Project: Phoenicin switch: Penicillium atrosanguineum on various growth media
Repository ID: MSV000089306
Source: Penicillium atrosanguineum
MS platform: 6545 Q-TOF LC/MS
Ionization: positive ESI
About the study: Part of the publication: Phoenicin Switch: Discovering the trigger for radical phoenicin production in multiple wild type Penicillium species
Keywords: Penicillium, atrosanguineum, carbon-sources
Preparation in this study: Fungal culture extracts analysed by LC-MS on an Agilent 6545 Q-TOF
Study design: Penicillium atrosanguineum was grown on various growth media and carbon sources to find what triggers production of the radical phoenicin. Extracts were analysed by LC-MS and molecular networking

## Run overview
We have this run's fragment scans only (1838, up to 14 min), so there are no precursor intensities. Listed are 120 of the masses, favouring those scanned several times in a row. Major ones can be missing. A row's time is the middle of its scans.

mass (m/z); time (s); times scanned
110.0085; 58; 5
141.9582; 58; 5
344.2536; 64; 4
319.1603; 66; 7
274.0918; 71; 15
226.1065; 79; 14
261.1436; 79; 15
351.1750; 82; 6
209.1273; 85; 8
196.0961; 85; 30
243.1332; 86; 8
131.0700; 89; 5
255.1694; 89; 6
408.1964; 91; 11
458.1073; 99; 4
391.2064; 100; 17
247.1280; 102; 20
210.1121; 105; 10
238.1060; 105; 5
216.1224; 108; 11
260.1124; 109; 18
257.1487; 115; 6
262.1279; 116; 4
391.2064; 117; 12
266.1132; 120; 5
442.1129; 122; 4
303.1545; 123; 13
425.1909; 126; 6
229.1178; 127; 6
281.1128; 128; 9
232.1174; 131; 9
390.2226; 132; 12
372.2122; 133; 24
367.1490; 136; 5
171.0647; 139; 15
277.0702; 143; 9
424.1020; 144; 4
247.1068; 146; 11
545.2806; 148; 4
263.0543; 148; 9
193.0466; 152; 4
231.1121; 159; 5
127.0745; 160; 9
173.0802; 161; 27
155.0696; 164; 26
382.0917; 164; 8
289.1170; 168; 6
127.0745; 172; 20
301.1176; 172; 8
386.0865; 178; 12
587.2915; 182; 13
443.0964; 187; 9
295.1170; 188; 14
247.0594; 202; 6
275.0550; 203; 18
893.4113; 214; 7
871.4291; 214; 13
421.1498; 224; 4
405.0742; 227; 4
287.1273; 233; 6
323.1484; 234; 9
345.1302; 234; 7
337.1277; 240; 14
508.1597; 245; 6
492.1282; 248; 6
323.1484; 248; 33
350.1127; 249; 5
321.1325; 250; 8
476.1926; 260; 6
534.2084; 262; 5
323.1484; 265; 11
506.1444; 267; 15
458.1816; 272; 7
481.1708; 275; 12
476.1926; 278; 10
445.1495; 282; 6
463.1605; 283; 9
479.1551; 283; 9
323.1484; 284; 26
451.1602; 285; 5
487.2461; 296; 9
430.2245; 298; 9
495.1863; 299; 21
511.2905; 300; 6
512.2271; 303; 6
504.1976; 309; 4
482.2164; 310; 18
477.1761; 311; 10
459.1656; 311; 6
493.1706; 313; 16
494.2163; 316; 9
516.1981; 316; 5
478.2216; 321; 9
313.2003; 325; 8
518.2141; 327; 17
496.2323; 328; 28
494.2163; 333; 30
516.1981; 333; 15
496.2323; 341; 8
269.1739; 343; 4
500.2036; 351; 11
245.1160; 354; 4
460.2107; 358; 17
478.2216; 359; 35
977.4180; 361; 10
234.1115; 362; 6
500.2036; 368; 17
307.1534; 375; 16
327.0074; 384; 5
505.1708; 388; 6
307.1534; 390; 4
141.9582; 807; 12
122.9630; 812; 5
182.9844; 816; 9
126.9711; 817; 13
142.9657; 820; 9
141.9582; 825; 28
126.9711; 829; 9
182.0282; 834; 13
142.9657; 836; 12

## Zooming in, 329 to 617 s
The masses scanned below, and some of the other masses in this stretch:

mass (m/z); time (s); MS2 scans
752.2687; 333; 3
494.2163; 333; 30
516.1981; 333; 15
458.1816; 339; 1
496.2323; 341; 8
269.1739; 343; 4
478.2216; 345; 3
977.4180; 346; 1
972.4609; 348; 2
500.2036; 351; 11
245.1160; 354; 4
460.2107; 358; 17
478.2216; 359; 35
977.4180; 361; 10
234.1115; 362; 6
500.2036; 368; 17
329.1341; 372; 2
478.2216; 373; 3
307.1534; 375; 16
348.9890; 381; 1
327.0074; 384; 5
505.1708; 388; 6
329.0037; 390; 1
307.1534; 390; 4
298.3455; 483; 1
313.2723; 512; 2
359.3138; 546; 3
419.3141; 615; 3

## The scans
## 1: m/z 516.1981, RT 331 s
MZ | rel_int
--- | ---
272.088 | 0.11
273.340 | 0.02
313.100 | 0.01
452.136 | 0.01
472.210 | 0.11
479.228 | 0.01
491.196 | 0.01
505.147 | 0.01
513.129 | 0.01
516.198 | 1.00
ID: Ion formula probably C28H31NNaO7+.
Peak formulas, by exact mass:
516.198: precursor
472.210: C27H31NNaO5+ (loss of CO2)
313.100: C25H13+
272.088: C13H15NNaO4+

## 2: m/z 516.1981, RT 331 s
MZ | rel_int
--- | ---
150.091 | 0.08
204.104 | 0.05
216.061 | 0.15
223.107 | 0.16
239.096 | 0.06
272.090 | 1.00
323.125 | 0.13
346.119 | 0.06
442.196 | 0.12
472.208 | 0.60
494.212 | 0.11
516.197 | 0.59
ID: Likely formula C28H31NO7 ([M+Na]+, ion C28H31NNaO7+).
Peak formulas, by exact mass:
516.197: precursor
472.208: C27H31NNaO5+ (loss of CO2)
323.125: C18H20NaO4+ (loss of C10H11NO3)
150.091: C9H12NO+

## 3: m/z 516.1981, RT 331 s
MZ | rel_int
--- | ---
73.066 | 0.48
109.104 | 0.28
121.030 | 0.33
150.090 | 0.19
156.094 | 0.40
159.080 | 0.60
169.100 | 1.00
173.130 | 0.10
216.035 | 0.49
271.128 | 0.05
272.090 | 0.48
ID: Likely formula C28H31NO7 ([M+Na]+, ion C28H31NNaO7+). A better scan would help confirm this.
Peak formulas, by exact mass:
159.080: C11H11O+
156.094: C12H12+•
150.090: C9H12NO+
73.066: C4H9O+

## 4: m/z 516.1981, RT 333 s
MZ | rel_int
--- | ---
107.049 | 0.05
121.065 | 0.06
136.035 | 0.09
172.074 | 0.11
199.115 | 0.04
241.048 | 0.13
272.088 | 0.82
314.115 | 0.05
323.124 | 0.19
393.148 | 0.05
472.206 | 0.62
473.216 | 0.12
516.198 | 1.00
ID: Likely formula C28H31NO7 ([M+Na]+, ion C28H31NNaO7+).
Peak formulas, by exact mass:
516.198: precursor
472.206: C27H31NNaO5+ (loss of CO2)
323.124: C18H20NaO4+ (loss of C10H11NO3)
272.088: C13H15NNaO4+
172.074: C9H11NNaO+
121.065: C8H9O+
107.049: C7H7O+

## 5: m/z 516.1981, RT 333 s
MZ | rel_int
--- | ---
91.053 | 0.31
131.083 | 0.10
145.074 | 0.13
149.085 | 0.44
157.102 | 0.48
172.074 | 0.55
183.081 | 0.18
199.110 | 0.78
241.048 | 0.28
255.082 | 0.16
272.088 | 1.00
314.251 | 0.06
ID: Likely formula C28H31NO7 ([M+Na]+, ion C28H31NNaO7+). A better scan would help confirm this.
Peak formulas, by exact mass:
272.088: C13H15NNaO4+
199.110: C12H16NaO+
183.081: C13H11O+
172.074: C9H11NNaO+
157.102: C12H13+
91.053: C7H7+

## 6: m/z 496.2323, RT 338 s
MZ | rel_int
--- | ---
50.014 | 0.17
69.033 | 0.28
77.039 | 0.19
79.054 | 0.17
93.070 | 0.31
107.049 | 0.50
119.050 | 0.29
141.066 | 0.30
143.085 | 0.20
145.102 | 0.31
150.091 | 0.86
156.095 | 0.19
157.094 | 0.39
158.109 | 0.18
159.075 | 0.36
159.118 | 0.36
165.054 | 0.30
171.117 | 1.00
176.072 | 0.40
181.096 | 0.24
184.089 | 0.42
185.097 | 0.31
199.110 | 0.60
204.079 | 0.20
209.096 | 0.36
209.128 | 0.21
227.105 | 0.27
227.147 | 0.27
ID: Ion formula probably C28H34NO7+.
Peak formulas, by exact mass:
227.105: C15H15O2+
209.096: C15H13O+
204.079: C12H12O3+•
199.110: C14H15O+
185.097: C13H13O+
184.089: C13H12O+•
176.072: C10H10NO2+
171.117: C13H15+
165.054: C9H9O3+
159.118: C12H15+
158.109: C12H14+•
150.091: C9H12NO+
143.085: C11H11+
107.049: C7H7O+
93.070: C7H9+
79.054: C6H7+
77.039: C6H5+
69.033: C4H5O+
50.014: C4H2+•

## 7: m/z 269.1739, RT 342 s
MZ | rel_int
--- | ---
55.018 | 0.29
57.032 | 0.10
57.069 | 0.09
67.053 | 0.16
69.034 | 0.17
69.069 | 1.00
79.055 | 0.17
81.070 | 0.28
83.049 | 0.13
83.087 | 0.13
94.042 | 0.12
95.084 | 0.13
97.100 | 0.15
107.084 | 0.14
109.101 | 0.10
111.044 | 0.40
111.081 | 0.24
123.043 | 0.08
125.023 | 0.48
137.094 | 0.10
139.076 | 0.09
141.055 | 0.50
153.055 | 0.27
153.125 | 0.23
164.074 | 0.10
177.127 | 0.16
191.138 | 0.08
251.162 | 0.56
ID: Ion formula C15H25O4+; adduct and structure open.
Peak formulas, by exact mass:
251.162: C15H23O3+ (loss of H2O)
177.127: C12H17O+ (loss of C3H8O3)
153.055: C8H9O3+ (loss of C7H16O)
141.055: C7H9O3+ (loss of C8H16O)
139.076: C8H11O2+ (loss of C7H14O2)
125.023: C6H5O3+ (loss of C9H20O)
111.081: C7H11O+ (loss of C8H14O3)
111.044: C6H7O2+ (loss of C9H18O2)
109.101: C8H13+ (loss of C7H12O4)
97.100: C7H13+ (loss of C8H12O4)
94.042: C6H6O+•
83.087: C6H11+ (loss of C9H14O4)
83.049: C5H7O+ (loss of C10H18O3)
81.070: C6H9+ (loss of C9H16O4)
79.055: C6H7+ (loss of C9H18O4)
69.069: C5H9+
69.034: C4H5O+
67.053: C5H7+
57.069: C4H9+
55.018: C3H3O+

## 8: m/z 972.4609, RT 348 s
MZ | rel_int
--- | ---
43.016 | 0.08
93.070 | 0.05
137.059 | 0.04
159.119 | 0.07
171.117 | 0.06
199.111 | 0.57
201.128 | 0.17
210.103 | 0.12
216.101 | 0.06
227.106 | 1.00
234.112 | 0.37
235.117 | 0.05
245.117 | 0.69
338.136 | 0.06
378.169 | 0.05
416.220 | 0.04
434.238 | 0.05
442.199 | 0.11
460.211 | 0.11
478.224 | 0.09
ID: By mass alone: 171.117 C13H15+, 93.070 C7H9+.

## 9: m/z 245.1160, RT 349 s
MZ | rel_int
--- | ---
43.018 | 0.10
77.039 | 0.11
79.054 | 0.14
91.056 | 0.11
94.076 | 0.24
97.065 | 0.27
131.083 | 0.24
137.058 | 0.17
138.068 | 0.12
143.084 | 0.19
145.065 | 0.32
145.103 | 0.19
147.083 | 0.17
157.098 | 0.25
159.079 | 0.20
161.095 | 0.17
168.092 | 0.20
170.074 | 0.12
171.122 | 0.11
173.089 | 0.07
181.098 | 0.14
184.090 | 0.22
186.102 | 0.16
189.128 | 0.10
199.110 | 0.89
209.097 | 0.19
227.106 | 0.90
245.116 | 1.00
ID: Ion formula C15H17O3+; adduct and structure open. A better scan would help confirm this.

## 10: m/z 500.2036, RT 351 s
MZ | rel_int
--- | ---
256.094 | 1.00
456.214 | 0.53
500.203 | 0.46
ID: Ion formula probably C28H31NNaO6+. Another ion of the same compound would help confirm this.
Peak formulas, by exact mass:
500.203: precursor
456.214: C27H31NNaO4+ (loss of CO2)
256.094: C13H15NNaO3+

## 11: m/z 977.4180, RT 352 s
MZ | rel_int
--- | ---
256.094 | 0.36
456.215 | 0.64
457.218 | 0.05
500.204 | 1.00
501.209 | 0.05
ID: Ion formula probably C56H62N2NaO12+.
Peak formulas, by exact mass:
256.094: C13H15NNaO3+

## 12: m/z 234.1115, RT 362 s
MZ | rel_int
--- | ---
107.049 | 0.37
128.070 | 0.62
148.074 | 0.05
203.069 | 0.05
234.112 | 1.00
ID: Ion formula C13H16NO3+; adduct and structure open.
Peak formulas, by exact mass:
234.112: precursor
203.069: C12H11O3+ (loss of CH5N)
128.070: C6H10NO2+ (loss of C7H6O)
107.049: C7H7O+ (loss of C6H9NO2)

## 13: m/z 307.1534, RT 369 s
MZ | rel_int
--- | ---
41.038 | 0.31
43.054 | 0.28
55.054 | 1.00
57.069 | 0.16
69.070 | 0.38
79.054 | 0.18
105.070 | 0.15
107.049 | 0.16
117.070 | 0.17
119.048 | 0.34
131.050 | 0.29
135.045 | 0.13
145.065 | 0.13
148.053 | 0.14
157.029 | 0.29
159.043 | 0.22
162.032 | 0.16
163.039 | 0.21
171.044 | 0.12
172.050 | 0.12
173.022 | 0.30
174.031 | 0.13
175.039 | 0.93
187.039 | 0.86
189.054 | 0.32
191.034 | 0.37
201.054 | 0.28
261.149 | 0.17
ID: Likely formula C17H22O5 ([M+H]+, ion C17H23O5+).
Ranked candidates for C17H22O5 [M+H]+:
CCCCCCCC1CC2=CC(=O)C(C(=O)O)=C(O)C2=CO1: 0.15
not listed: 0.85
Peak formulas, by exact mass:
261.149: C16H21O3+ (loss of CH2O2)
191.034: C10H7O4+ (loss of C7H16O)
189.054: C11H9O3+ (loss of C6H14O2)
175.039: C10H7O3+ (loss of C7H16O2)
174.031: C10H6O3+•
163.039: C9H7O3+ (loss of C8H16O2)
162.032: C9H6O3+•
159.043: C10H7O2+ (loss of C7H16O3)
148.053: C9H8O2+•
145.065: C10H9O+ (loss of C7H14O4)
135.045: C8H7O2+ (loss of C9H16O3)
131.050: C9H7O+ (loss of C8H16O4)
119.048: C8H7O+ (loss of C9H16O4)
117.070: C9H9+ (loss of C8H14O5)
107.049: C7H7O+
105.070: C8H9+
79.054: C6H7+
69.070: C5H9+
57.069: C4H9+
55.054: C4H7+
43.054: C3H7+
41.038: C3H5+

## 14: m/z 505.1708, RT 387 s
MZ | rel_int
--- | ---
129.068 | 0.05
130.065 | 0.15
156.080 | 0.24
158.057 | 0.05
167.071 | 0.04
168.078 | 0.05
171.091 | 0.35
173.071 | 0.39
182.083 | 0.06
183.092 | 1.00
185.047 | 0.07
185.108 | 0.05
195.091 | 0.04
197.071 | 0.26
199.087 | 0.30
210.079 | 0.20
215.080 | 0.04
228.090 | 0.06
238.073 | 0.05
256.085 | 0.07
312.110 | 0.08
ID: Likely formula C26H24N4O7 ([M+H]+, ion C26H25N4O7+). Class: Carboxylic acids and derivatives.
Ranked candidates for C26H24N4O7 [M+H]+:
Tryptoquialanine B, CC(=O)OC(C)c1nc2ccccc2c(=O)n1C1CC2(OC1=O)c1ccccc1N1C(=O)C(C)N(O)C12: 0.18
CC(=O)ON1C(C)C(=O)N2c3ccccc3C3(CC(n4c(C(C)O)nc5ccccc5c4=O)C(=O)O3)C21 (in silico): 0.08
not listed: 0.74
Peak formulas, by exact mass:
256.085: C17H10N3+
215.080: C12H11N2O2+
210.079: C13H10N2O+•
199.087: C12H11N2O+
197.071: C12H9N2O+
195.091: C13H11N2+
185.108: C12H13N2+
183.092: C12H11N2+
173.071: C10H9N2O+
171.091: C11H11N2+
158.057: C5H8N3O3+
156.080: C11H10N+
130.065: C9H8N+

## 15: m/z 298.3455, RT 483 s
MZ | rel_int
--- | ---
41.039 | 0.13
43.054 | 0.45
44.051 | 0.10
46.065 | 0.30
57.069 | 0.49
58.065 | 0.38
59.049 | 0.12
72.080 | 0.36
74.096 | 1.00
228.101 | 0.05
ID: Ion formula C20H44N+; adduct and structure open. Class: Organonitrogen compounds.
Peak formulas, by exact mass:
74.096: C4H12N+
72.080: C4H10N+
58.065: C3H8N+
46.065: C2H8N+
43.054: C3H7+
41.039: C3H5+

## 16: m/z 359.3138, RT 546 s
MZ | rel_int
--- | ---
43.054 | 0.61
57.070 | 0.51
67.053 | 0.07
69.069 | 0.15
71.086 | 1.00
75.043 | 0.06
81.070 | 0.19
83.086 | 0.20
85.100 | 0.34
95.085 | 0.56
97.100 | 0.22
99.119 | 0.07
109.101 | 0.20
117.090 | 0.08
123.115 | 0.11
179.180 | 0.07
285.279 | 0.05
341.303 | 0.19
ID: C21H42O4, [M+H]+: MG 18:0 or an isomer (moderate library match). (monoacylglycerol).
Peak formulas, by exact mass:
341.303: C21H41O3+ (loss of H2O)
285.279: C18H37O2+ (loss of C3H6O2)
109.101: C8H13+
95.085: C7H11+
83.086: C6H11+
81.070: C6H9+
75.043: C3H7O2+
71.086: C5H11+
69.069: C5H9+
67.053: C5H7+
57.070: C4H9+

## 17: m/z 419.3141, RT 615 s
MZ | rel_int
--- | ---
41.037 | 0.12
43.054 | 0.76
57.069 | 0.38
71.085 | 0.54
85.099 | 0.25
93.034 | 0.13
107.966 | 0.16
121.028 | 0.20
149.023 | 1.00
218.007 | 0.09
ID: Likely formula C26H42O4 ([M+H]+, ion C26H43O4+). Class: Benzene and substituted derivatives.
Peak formulas, by exact mass:
149.023: C8H5O3+
121.028: C7H5O2+
93.034: C6H5O+
71.085: C5H11+
57.069: C4H9+
43.054: C3H7+

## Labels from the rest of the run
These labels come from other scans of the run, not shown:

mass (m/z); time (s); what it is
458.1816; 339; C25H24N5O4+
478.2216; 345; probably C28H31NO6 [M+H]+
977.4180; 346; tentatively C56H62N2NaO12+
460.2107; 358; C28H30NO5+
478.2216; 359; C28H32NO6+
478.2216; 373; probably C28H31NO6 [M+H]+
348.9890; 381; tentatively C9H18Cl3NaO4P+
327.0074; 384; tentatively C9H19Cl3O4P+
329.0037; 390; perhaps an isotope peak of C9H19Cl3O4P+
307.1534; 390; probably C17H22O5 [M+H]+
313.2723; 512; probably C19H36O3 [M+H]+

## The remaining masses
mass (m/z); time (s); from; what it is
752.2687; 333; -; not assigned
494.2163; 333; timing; probably [M+H]+ of the molecule that gives 516.1981 (C28H31NO7)
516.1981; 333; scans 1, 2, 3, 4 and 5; probably C28H31NO7 [M+Na]+
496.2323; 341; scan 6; tentatively C28H34NO7+
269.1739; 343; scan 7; C15H25O4+
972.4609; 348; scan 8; not assigned
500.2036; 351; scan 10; tentatively C28H31NNaO6+
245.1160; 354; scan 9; probably C15H17O3+
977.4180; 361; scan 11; tentatively C56H62N2NaO12+
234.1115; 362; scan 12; C13H16NO3+
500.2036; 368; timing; probably [M+Na]+ of the molecule that gives 478.2216 (C28H31NO6)
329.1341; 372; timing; probably [M+Na]+ of the molecule that gives 307.1534 (C17H22O5)
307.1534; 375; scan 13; probably C17H22O5 [M+H]+
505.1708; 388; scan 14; probably C26H24N4O7 [M+H]+
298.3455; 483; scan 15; C20H44N+
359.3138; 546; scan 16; tentatively MG 18:0 or an isomer, C21H42O4 [M+H]+
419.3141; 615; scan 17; probably C26H42O4 [M+H]+

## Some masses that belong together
- At 333 s, 2 masses probably come from one molecule, C28H31NO7: 516.1981 [M+Na]+ and 494.2163 [M+H]+.
- At 373 s, 2 masses probably come from one molecule, C28H31NO6: 478.2216 [M+H]+ and 500.2036 [M+Na]+.
- At 375 s, 2 masses probably come from one molecule, C17H22O5: 307.1534 [M+H]+ and 329.1341 [M+Na]+.